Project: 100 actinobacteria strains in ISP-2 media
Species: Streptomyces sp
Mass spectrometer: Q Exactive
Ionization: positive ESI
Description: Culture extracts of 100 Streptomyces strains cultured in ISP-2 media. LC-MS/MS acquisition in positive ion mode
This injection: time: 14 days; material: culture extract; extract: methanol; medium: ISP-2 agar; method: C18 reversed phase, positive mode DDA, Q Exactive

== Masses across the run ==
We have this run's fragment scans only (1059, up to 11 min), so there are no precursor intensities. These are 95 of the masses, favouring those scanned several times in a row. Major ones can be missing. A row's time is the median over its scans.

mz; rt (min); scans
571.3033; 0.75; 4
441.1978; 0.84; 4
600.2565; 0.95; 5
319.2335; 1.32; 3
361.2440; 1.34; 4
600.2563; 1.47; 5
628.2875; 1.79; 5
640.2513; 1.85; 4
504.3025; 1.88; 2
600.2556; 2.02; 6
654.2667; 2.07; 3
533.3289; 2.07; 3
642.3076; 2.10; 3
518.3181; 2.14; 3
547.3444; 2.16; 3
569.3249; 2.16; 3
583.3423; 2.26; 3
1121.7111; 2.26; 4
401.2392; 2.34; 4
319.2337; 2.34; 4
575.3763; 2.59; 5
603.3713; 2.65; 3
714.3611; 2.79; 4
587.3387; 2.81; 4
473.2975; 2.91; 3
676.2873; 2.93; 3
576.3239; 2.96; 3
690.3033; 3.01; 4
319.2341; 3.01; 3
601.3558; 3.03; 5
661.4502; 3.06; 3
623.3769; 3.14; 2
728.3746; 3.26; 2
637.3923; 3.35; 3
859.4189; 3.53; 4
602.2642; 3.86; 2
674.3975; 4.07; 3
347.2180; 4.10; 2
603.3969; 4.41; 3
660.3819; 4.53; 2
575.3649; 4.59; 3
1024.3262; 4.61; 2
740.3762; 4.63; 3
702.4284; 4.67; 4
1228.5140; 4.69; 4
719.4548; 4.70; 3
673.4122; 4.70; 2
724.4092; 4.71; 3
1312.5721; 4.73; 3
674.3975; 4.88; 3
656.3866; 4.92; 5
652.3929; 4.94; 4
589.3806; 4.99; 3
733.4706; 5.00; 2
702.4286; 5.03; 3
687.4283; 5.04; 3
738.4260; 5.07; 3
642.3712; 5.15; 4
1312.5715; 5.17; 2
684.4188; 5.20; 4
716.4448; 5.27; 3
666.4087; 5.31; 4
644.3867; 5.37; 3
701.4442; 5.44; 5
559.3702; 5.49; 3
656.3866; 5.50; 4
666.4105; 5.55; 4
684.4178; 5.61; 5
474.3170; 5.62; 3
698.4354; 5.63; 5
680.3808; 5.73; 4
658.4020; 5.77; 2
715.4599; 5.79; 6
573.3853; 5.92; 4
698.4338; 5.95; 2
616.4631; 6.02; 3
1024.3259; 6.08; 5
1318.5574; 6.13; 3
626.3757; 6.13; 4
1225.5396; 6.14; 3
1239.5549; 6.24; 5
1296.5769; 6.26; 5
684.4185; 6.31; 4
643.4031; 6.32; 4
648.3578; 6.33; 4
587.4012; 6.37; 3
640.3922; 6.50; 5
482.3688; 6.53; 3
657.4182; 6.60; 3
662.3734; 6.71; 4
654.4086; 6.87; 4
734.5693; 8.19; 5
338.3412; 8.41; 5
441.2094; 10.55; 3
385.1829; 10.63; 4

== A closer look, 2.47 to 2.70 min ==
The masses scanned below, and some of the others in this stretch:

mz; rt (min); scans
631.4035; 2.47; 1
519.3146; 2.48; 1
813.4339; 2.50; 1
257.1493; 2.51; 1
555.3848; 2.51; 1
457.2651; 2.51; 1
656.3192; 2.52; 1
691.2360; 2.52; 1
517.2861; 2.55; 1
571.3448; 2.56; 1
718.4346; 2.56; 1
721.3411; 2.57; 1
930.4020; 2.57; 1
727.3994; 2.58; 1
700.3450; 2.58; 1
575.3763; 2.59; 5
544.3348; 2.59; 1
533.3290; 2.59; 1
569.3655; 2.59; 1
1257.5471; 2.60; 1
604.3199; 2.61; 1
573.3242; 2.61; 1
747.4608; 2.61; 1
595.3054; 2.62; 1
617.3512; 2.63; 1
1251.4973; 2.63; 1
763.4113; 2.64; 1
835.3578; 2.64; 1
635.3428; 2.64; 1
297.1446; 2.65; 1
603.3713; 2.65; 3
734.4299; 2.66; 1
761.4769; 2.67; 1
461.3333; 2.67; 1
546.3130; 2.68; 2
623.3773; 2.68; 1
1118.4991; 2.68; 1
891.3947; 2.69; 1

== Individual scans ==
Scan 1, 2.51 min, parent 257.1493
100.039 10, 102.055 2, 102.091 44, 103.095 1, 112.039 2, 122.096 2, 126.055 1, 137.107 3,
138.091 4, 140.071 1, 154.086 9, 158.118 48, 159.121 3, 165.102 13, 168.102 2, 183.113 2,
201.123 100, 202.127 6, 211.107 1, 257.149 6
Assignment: Ion C12H21N2O4+, likely [M+H]+ of C12H20N2O4; structure open. (p = 0.96).
Candidates for C12H20N2O4 [M+H]+, with the chance of each:
- CCC(=O)N(O)CCCCCN1C(=O)CCC1=O (in silico), p=0.10
- not listed, p=0.90
Peak assignments:
- 257.149 precursor
- 165.102 C9H13N2O+ (loss of C3H8O3)
- 158.118 C8H16NO2+ (loss of C4H5NO2)
- 154.086 C8H12NO2+
- 102.091 C5H12NO+
- 100.039 C4H6NO2+

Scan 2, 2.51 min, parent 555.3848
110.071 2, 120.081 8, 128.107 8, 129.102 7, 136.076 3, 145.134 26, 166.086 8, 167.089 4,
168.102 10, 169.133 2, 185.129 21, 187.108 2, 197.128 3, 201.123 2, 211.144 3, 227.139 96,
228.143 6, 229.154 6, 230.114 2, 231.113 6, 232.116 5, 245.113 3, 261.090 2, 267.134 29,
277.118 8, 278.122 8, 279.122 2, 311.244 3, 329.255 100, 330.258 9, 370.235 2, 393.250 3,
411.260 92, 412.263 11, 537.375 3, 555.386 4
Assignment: Ion C27H51N6O6+, likely [M+H]+ of C27H50N6O6; structure open. (p = 0.75).
Candidates for C27H50N6O6 [M+H]+, with the chance of each:
- Speibonoxamine, CC(=O)NCCCCCNC(=O)CCC(=O)NCCCCCNC(=O)CCC(=O)NCCCCCNC(C)=O, p=0.48
- not listed, p=0.52
Peak assignments:
- 555.386 precursor
- 411.260 C20H35N4O5+
- 329.255 C16H33N4O3+
- 267.134 C13H19N2O4+
- 231.113 C13H15N2O2+
- 229.154 C11H21N2O3+
- 227.139 C11H19N2O3+
- 185.129 C9H17N2O2+
- 168.102 C9H14NO2+
- 166.086 C9H12NO2+
- 145.134 C7H17N2O+
- 129.102 C6H13N2O+
- 128.107 C7H14NO+
- 120.081 C8H10N+

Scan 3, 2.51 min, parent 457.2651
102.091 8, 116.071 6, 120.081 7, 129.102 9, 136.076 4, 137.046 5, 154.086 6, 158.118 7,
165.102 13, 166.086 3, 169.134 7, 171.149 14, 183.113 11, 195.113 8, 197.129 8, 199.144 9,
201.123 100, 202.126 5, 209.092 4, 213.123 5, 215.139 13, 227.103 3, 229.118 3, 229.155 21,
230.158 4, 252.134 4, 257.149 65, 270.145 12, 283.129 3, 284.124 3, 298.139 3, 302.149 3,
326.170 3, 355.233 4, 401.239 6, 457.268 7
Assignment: Ion C21H37N4O7+, likely [M+H]+ of C21H36N4O7; structure open. (p = 0.78).
Candidates for C21H36N4O7 [M+H]+, with the chance of each:
- CCC(=O)N(O)CCCCCNC(=O)CCC(=O)N(O)CCCCCN1C(=O)CCC1=O (in silico), p=0.15
- not listed, p=0.85
Peak assignments:
- 457.268 precursor
- 401.239 C18H33N4O6+ (loss of C3H4O)
- 270.145 C12H20N3O4+
- 257.149 C12H21N2O4+
- 229.155 C11H21N2O3+
- 215.139 C10H19N2O3+
- 213.123 C10H17N2O3+
- 209.092 C10H13N2O3+
- 199.144 C10H19N2O2+
- 197.129 C10H17N2O2+
- 195.113 C10H15N2O2+
- 183.113 C9H15N2O2+
- 171.149 C9H19N2O+
- 169.134 C9H17N2O+
- 165.102 C9H13N2O+
- 158.118 C8H16NO2+
- 154.086 C8H12NO2+
- 137.046 C5H5N4O+
- 136.076 C8H10NO+
- 129.102 C6H13N2O+
- 120.081 C8H10N+
- 116.071 C5H10NO2+
- 102.091 C5H12NO+

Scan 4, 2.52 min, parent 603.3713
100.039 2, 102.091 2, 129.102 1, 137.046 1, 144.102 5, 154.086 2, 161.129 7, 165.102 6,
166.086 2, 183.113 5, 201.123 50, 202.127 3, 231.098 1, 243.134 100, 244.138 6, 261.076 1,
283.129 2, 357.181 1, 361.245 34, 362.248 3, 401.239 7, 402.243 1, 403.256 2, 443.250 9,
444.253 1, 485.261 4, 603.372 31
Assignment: [M+H]+ of C27H50N6O9; probably CC(=O)NCCCCCN(O)C(=O)CCC(=O)NCCCCCN(O)C(=O)CCC(=O)NCCCCCN(O)C(C)=O or a near isomer. (p = 0.73).
Candidates for C27H50N6O9 [M+H]+, with the chance of each:
- CC(=O)NCCCCCN(O)C(=O)CCC(=O)NCCCCCN(O)C(=O)CCC(=O)NCCCCCN(O)C(C)=O, p=0.19
- not listed, p=0.81
Peak assignments:
- 603.372 precursor
- 443.250 C20H35N4O7+
- 401.239 C18H33N4O6+
- 361.245 C16H33N4O5+
- 243.134 C11H19N2O4+
- 183.113 C9H15N2O2+
- 165.102 C9H13N2O+
- 161.129 C7H17N2O2+
- 144.102 C7H14NO2+

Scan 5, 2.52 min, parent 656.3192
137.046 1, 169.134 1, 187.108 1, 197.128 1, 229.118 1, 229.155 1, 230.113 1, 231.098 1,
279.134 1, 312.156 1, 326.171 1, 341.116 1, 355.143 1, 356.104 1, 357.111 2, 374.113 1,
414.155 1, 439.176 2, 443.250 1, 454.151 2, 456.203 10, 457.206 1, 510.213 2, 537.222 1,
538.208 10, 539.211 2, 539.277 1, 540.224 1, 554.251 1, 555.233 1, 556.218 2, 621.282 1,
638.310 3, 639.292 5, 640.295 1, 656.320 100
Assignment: Precursor loses NH3 to 639.292, H2O to 638.310. Fragments with one fitting formula: 169.134 C9H17N2O+, 137.046 C5H5N4O+. Formula candidates: C34H46N3O10+ 0.16; C35H42N7O6+ 0.09.

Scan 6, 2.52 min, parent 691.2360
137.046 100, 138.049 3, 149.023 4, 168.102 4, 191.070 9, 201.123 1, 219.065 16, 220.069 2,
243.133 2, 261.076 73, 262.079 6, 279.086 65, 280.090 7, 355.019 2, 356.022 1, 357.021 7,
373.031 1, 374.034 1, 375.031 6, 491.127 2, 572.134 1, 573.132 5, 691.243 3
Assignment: Fragments with one fitting formula: 137.046 C5H5N4O+. Formula candidates: C33H35N6O11+ 0.09.

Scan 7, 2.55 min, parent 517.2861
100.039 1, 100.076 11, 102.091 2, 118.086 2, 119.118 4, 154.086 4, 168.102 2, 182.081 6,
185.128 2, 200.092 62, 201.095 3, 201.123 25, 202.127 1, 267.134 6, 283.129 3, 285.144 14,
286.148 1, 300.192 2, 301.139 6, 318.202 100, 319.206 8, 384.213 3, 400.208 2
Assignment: Ion formula probably C23H41N4O9+. (p = 0.81).
Candidates for C23H40N4O9 [M+H]+, with the chance of each:
- CC(C)CC(NC(=O)C(CO)NC(=O)C(NC(=O)CCC(=O)O)C(C)C)C(=O)NC(C(=O)O)C(C)C (in silico), p=0.10
- not listed, p=0.90
Peak assignments:
- 318.202 C14H28N3O5+
- 301.139 C13H21N2O6+
- 285.144 C13H21N2O5+
- 267.134 C13H19N2O4+
- 200.092 C9H14NO4+
- 182.081 C9H12NO3+
- 154.086 C8H12NO2+
- 100.076 C5H10NO+

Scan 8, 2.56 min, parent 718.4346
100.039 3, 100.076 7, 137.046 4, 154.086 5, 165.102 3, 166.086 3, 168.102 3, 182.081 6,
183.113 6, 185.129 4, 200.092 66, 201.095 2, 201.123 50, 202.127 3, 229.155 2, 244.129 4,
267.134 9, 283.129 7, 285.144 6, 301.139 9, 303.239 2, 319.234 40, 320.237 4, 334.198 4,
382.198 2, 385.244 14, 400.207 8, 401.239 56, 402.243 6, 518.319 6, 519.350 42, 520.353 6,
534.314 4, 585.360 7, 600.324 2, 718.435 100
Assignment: Ion C32H60N7O11+, likely [M+H]+ of C32H59N7O11; structure open. (p = 0.94).
Peak assignments:
- 718.435 precursor
- 585.360 C27H49N6O8+
- 534.314 C23H44N5O9+
- 519.350 C23H47N6O7+
- 518.319 C23H44N5O8+
- 400.207 C18H30N3O7+
- 319.234 C14H31N4O4+
- 285.144 C13H21N2O5+
- 267.134 C13H19N2O4+
- 244.129 C10H18N3O4+
- 200.092 C9H14NO4+
- 185.129 C9H17N2O2+
- 183.113 C9H15N2O2+
- 182.081 C9H12NO3+
- 168.102 C9H14NO2+
- 166.086 C9H12NO2+
- 165.102 C9H13N2O+
- 154.086 C8H12NO2+
- 137.046 C5H5N4O+
- 100.076 C5H10NO+
- 100.039 C4H6NO2+

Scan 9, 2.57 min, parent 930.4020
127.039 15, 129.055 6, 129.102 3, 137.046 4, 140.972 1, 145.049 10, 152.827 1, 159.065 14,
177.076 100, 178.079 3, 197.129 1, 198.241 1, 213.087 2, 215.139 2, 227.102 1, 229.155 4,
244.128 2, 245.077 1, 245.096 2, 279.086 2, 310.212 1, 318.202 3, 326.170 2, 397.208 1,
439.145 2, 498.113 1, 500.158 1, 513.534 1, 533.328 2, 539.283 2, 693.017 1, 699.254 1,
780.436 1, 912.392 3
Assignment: Fragments with one fitting formula: 159.065 C7H11O4+, 129.055 C6H9O3+, 127.039 C6H7O3+.

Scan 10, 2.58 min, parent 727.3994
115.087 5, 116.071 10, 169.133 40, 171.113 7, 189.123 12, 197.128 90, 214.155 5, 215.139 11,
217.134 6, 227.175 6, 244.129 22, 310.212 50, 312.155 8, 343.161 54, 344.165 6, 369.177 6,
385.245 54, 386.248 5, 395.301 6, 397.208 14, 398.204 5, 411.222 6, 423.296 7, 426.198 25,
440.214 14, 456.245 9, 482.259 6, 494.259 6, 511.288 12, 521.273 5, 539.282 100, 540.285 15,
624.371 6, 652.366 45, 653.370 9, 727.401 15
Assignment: Ion formula probably C32H55N8O11+. A better scan would help confirm this. (p = 0.66).
Peak assignments:
- 727.401 precursor
- 652.366 C30H50N7O9+ (loss of C2H5NO2)
- 624.371 C29H50N7O8+
- 539.282 C24H39N6O8+
- 398.204 C17H28N5O6+
- 312.155 C14H22N3O5+
- 310.212 C16H28N3O3+
- 244.129 C10H18N3O4+
- 227.175 C12H23N2O2+
- 217.134 C13H17N2O+
- 215.139 C10H19N2O3+
- 214.155 C10H20N3O2+
- 197.128 C10H17N2O2+
- 189.123 C8H17N2O3+
- 171.113 C8H15N2O2+
- 169.133 C9H17N2O+
- 116.071 C5H10NO2+
- 115.087 C5H11N2O+

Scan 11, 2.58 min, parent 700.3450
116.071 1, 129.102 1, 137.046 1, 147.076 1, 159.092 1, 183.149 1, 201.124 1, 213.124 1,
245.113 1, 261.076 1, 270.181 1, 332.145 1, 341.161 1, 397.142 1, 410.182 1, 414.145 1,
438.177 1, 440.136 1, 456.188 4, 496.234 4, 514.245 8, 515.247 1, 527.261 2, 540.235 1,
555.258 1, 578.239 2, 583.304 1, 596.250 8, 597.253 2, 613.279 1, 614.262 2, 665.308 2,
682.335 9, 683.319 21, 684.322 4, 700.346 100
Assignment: Formula C35H44F3N7O5 ([M+H]+), rings plus double bonds: 16. No structure assigned.
Peak assignments:
- 700.346 precursor
- 683.319 C35H42F3N6O5+ (loss of NH3)
- 682.335 C35H43F3N7O4+ (loss of H2O)
- 665.308 C35H40F3N6O4+ (loss of H2O + NH3)
- 440.136 C21H19FN5O5+
- 159.092 C10H11N2+
- 147.076 C5H11N2O3+
- 137.046 C5H5N4O+
- 116.071 C5H10NO2+

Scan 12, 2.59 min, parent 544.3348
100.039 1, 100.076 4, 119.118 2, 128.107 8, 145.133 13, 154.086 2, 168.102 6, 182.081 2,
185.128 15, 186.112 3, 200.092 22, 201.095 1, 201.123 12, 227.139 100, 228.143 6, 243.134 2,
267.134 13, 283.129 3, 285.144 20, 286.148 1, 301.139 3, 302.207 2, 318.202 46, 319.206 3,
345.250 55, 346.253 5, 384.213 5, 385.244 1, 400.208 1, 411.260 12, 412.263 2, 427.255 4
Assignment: Fragments with one fitting formula: 145.133 C7H17N2O+, 128.107 C7H14NO+.

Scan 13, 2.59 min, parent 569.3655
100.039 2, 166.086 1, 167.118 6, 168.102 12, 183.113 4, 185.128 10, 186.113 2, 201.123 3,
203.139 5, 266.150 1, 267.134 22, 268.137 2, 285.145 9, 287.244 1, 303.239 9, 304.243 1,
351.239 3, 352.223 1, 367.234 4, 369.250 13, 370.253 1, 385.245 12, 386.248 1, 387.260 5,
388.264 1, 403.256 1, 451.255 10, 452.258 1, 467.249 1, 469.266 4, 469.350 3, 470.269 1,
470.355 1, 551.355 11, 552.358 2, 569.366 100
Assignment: Ion C27H49N6O7+, likely [M+H]+ of C27H48N6O7; structure open. (p = 0.94).
Peak assignments:
- 569.366 precursor
- 551.355 C27H47N6O6+ (loss of H2O)
- 469.350 C23H45N6O4+
- 469.266 C22H37N4O7+
- 467.249 C22H35N4O7+
- 451.255 C22H35N4O6+
- 403.256 C18H35N4O6+
- 387.260 C18H35N4O5+
- 385.245 C18H33N4O5+
- 369.250 C18H33N4O4+
- 367.234 C18H31N4O4+
- 303.239 C14H31N4O3+
- 287.244 C14H31N4O2+
- 267.134 C13H19N2O4+
- 266.150 C13H20N3O3+
- 203.139 C9H19N2O3+
- 186.113 C9H16NO3+
- 185.128 C9H17N2O2+
- 183.113 C9H15N2O2+
- 168.102 C9H14NO2+
- 167.118 C9H15N2O+
- 166.086 C9H12NO2+
- 100.039 C4H6NO2+

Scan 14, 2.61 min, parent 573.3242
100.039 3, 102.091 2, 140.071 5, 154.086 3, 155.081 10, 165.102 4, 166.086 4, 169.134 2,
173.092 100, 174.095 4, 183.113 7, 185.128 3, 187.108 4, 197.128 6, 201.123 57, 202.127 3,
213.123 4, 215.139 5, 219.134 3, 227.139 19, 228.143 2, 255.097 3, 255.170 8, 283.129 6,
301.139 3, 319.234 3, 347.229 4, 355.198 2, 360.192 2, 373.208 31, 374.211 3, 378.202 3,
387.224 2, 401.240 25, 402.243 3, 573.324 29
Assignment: Ion C25H45N6O9+, likely [M+H]+ of C25H44N6O9; structure open. (p = 0.98). Class: Macrolactams.
Candidates for C25H44N6O9 [M+H]+, with the chance of each:
- O=C1CCC(=O)N(O)CCCCCNC(=O)CCC(=O)N(O)CCCCNC(=O)CCC(=O)N(O)CCCCN1, p=0.18
- O=C1CCC(=O)N(O)CCCCCNC(=O)CCC(=O)N(O)CCCNC(=O)CCC(=O)N(O)CCCCCN1 (in silico), p=0.07
- not listed, p=0.75
Peak assignments:
- 573.324 precursor
- 401.240 C18H33N4O6+
- 373.208 C16H29N4O6+
- 347.229 C15H31N4O5+
- 255.170 C13H23N2O3+
- 227.139 C11H19N2O3+
- 215.139 C10H19N2O3+
- 197.128 C10H17N2O2+
- 187.108 C8H15N2O3+
- 183.113 C9H15N2O2+
- 173.092 C7H13N2O3+
- 155.081 C7H11N2O2+
- 140.071 C7H10NO2+

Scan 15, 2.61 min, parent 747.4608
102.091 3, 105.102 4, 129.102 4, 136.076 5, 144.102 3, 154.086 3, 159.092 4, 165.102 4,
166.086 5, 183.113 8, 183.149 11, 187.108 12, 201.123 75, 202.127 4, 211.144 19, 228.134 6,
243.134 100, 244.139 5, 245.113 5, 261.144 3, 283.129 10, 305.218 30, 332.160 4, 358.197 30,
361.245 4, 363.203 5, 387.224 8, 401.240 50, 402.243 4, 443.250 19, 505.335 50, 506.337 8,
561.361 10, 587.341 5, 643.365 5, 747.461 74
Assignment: Ion C33H63N8O11+, likely [M+H]+ of C33H62N8O11; structure open. (p = 0.96).
Candidates for C33H62N8O11 [M+H]+, with the chance of each:
- CC(=O)NCCCCCN(O)C(=O)NCCCCCN(O)C(=O)CCC(=O)NCCCCCN(O)C(=O)CCC(=O)NCCCCCN(O)C(C)=O, p=0.10
- CC(=O)N(O)CCCCCNC(=O)CCC(=O)N(O)CCCCCNC(=O)CCC(=O)N(O)CCCCCNC(=O)CCC(=O)N(O)CCCCN (in silico), p=0.08
- not listed, p=0.82
Peak assignments:
- 747.461 precursor
- 643.365 C29H51N6O10+
- 505.335 C22H45N6O7+
- 283.129 C13H19N2O5+
- 245.113 C10H17N2O5+
- 243.134 C11H19N2O4+
- 228.134 C10H18N3O3+
- 211.144 C11H19N2O2+
- 187.108 C8H15N2O3+
- 183.149 C10H19N2O+
- 183.113 C9H15N2O2+
- 166.086 C9H12NO2+
- 165.102 C9H13N2O+
- 136.076 C8H10NO+
- 129.102 C6H13N2O+
- 105.102 C4H13N2O+

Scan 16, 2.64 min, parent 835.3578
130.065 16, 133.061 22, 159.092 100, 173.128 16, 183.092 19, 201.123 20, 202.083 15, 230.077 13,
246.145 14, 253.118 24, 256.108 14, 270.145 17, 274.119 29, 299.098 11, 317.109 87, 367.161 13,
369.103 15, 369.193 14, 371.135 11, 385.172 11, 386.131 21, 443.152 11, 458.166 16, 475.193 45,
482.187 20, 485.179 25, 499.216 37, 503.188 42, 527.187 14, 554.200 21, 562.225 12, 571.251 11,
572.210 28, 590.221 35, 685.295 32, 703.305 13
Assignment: Fragments with one fitting formula: 159.092 C10H11N2+, 130.065 C9H8N+.

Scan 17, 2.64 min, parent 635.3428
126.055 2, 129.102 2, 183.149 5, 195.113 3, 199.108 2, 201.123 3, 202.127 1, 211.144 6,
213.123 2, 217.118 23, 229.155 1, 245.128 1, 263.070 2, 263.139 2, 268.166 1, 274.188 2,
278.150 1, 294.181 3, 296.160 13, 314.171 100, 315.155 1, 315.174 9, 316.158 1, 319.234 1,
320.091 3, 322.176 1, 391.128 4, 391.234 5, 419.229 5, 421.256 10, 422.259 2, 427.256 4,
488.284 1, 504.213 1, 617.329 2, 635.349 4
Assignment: Ion C30H47N6O9+, likely [M+H]+ of C30H46N6O9; structure open. (p = 0.91).
Candidates for C30H46N6O9 [M+H]+, with the chance of each:
- CC(C)CC(NC(=O)C1CCCN1C(=O)C1CCC(=O)N1)C(=O)N1CCCC1C(=O)N1CCCC1C(=O)NC(C(=O)O)C(C)O (in silico), p=0.13
- CCC(C)C(NC(=O)C1CCCN1C(=O)C1CCC(=O)N1)C(=O)N1CCCC1C(=O)N1CCCC1C(=O)NC(C(=O)O)C(C)O (in silico), p=0.03
- not listed, p=0.84
Peak assignments:
- 314.171 C14H24N3O5+
- 296.160 C14H22N3O4+
- 217.118 C9H17N2O4+
- 211.144 C11H19N2O2+
- 183.149 C10H19N2O+

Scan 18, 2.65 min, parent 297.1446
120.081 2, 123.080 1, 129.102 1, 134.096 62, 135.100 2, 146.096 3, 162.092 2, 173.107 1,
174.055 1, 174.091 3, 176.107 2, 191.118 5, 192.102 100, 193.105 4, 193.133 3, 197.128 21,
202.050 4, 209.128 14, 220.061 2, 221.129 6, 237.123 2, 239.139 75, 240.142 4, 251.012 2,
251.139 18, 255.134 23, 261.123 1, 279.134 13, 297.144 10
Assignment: Ion C14H21N2O5+, likely [M+H]+ of C14H20N2O5; structure open. (p = 0.99).
Candidates for C14H20N2O5 [M+H]+, with the chance of each:
- CC(=O)NC(CCCCn1cccc1C(=O)CO)C(=O)O (in silico), p=0.11
- CC(=O)NC(CCCCn1c(C=O)ccc1CO)C(=O)O (in silico), p=0.03
- not listed, p=0.86
Peak assignments:
- 297.144 precursor
- 279.134 C14H19N2O4+ (loss of H2O)
- 255.134 C12H19N2O4+ (loss of C2H2O)
- 251.139 C13H19N2O3+ (loss of CH2O2)
- 239.139 C12H19N2O3+ (loss of C2H2O2)
- 221.129 C12H17N2O2+ (loss of C2H4O3)
- 209.128 C11H17N2O2+ (loss of C3H4O3)
- 197.128 C10H17N2O2+
- 192.102 C11H14NO2+
- 191.118 C11H15N2O+
- 134.096 C9H12N+

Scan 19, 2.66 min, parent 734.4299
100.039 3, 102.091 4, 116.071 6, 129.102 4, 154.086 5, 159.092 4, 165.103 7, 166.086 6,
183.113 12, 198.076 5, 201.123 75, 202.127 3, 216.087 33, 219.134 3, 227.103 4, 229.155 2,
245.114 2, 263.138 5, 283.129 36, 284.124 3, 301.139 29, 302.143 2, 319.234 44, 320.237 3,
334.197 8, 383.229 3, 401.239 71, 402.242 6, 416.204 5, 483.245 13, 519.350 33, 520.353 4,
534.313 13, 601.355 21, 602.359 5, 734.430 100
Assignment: Ion formula probably C32H60N7O12+. (p = 0.60).
Peak assignments:
- 734.430 precursor
- 601.355 C27H49N6O9+
- 534.313 C23H44N5O9+
- 519.350 C23H47N6O7+
- 416.204 C18H30N3O8+
- 319.234 C14H31N4O4+
- 283.129 C13H19N2O5+
- 263.138 C14H19N2O3+
- 216.087 C9H14NO5+
- 198.076 C9H12NO4+
- 183.113 C9H15N2O2+
- 166.086 C9H12NO2+
- 165.103 C9H13N2O+
- 159.092 C10H11N2+
- 154.086 C8H12NO2+
- 129.102 C6H13N2O+
- 116.071 C5H10NO2+
- 102.091 C5H12NO+

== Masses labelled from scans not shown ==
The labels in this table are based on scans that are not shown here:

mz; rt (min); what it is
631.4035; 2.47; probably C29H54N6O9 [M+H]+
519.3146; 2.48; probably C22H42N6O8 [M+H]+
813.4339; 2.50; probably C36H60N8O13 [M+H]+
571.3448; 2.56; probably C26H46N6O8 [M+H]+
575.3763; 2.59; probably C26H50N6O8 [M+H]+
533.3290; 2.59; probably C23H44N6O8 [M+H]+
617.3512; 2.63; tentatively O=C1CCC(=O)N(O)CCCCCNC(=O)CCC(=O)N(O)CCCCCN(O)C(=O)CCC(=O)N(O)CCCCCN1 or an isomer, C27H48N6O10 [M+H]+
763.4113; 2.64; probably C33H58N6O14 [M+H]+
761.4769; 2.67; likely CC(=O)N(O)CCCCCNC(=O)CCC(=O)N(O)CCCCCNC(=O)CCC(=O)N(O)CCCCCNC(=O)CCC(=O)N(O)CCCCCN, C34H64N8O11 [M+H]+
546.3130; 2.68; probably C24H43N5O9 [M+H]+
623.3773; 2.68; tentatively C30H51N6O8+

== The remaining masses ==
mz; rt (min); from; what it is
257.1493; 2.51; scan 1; probably C12H20N2O4 [M+H]+
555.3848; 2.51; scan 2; probably C27H50N6O6 [M+H]+
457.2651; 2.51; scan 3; probably C21H36N4O7 [M+H]+
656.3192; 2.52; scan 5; unknown
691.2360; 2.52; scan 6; unknown
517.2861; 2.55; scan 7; tentatively C23H41N4O9+
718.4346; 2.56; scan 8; probably C32H59N7O11 [M+H]+
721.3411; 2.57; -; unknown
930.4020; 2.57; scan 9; unknown
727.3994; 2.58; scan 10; tentatively C32H55N8O11+
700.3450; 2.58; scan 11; probably C35H44F3N7O5 [M+H]+
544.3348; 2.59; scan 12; unknown
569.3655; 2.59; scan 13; probably C27H48N6O7 [M+H]+
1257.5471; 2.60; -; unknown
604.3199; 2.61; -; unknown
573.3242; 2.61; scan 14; probably C25H44N6O9 [M+H]+
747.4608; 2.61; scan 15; probably C33H62N8O11 [M+H]+
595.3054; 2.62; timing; probably [M+Na]+ of the molecule that gives 573.3242 (C25H44N6O9)
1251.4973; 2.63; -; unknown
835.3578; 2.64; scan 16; unknown
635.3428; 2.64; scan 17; probably C30H46N6O9 [M+H]+
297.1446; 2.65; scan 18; probably C14H20N2O5 [M+H]+
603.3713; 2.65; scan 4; likely CC(=O)NCCCCCN(O)C(=O)CCC(=O)NCCCCCN(O)C(=O)CCC(=O)NCCCCCN(O)C(C)=O or an isomer, C27H50N6O9 [M+H]+
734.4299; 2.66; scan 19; tentatively C32H60N7O12+
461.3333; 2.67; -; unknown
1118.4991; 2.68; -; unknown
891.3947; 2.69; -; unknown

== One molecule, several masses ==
- At 2.61 min, 2 masses probably come from one molecule, C25H44N6O9: 573.3242 [M+H]+ and 595.3054 [M+Na]+.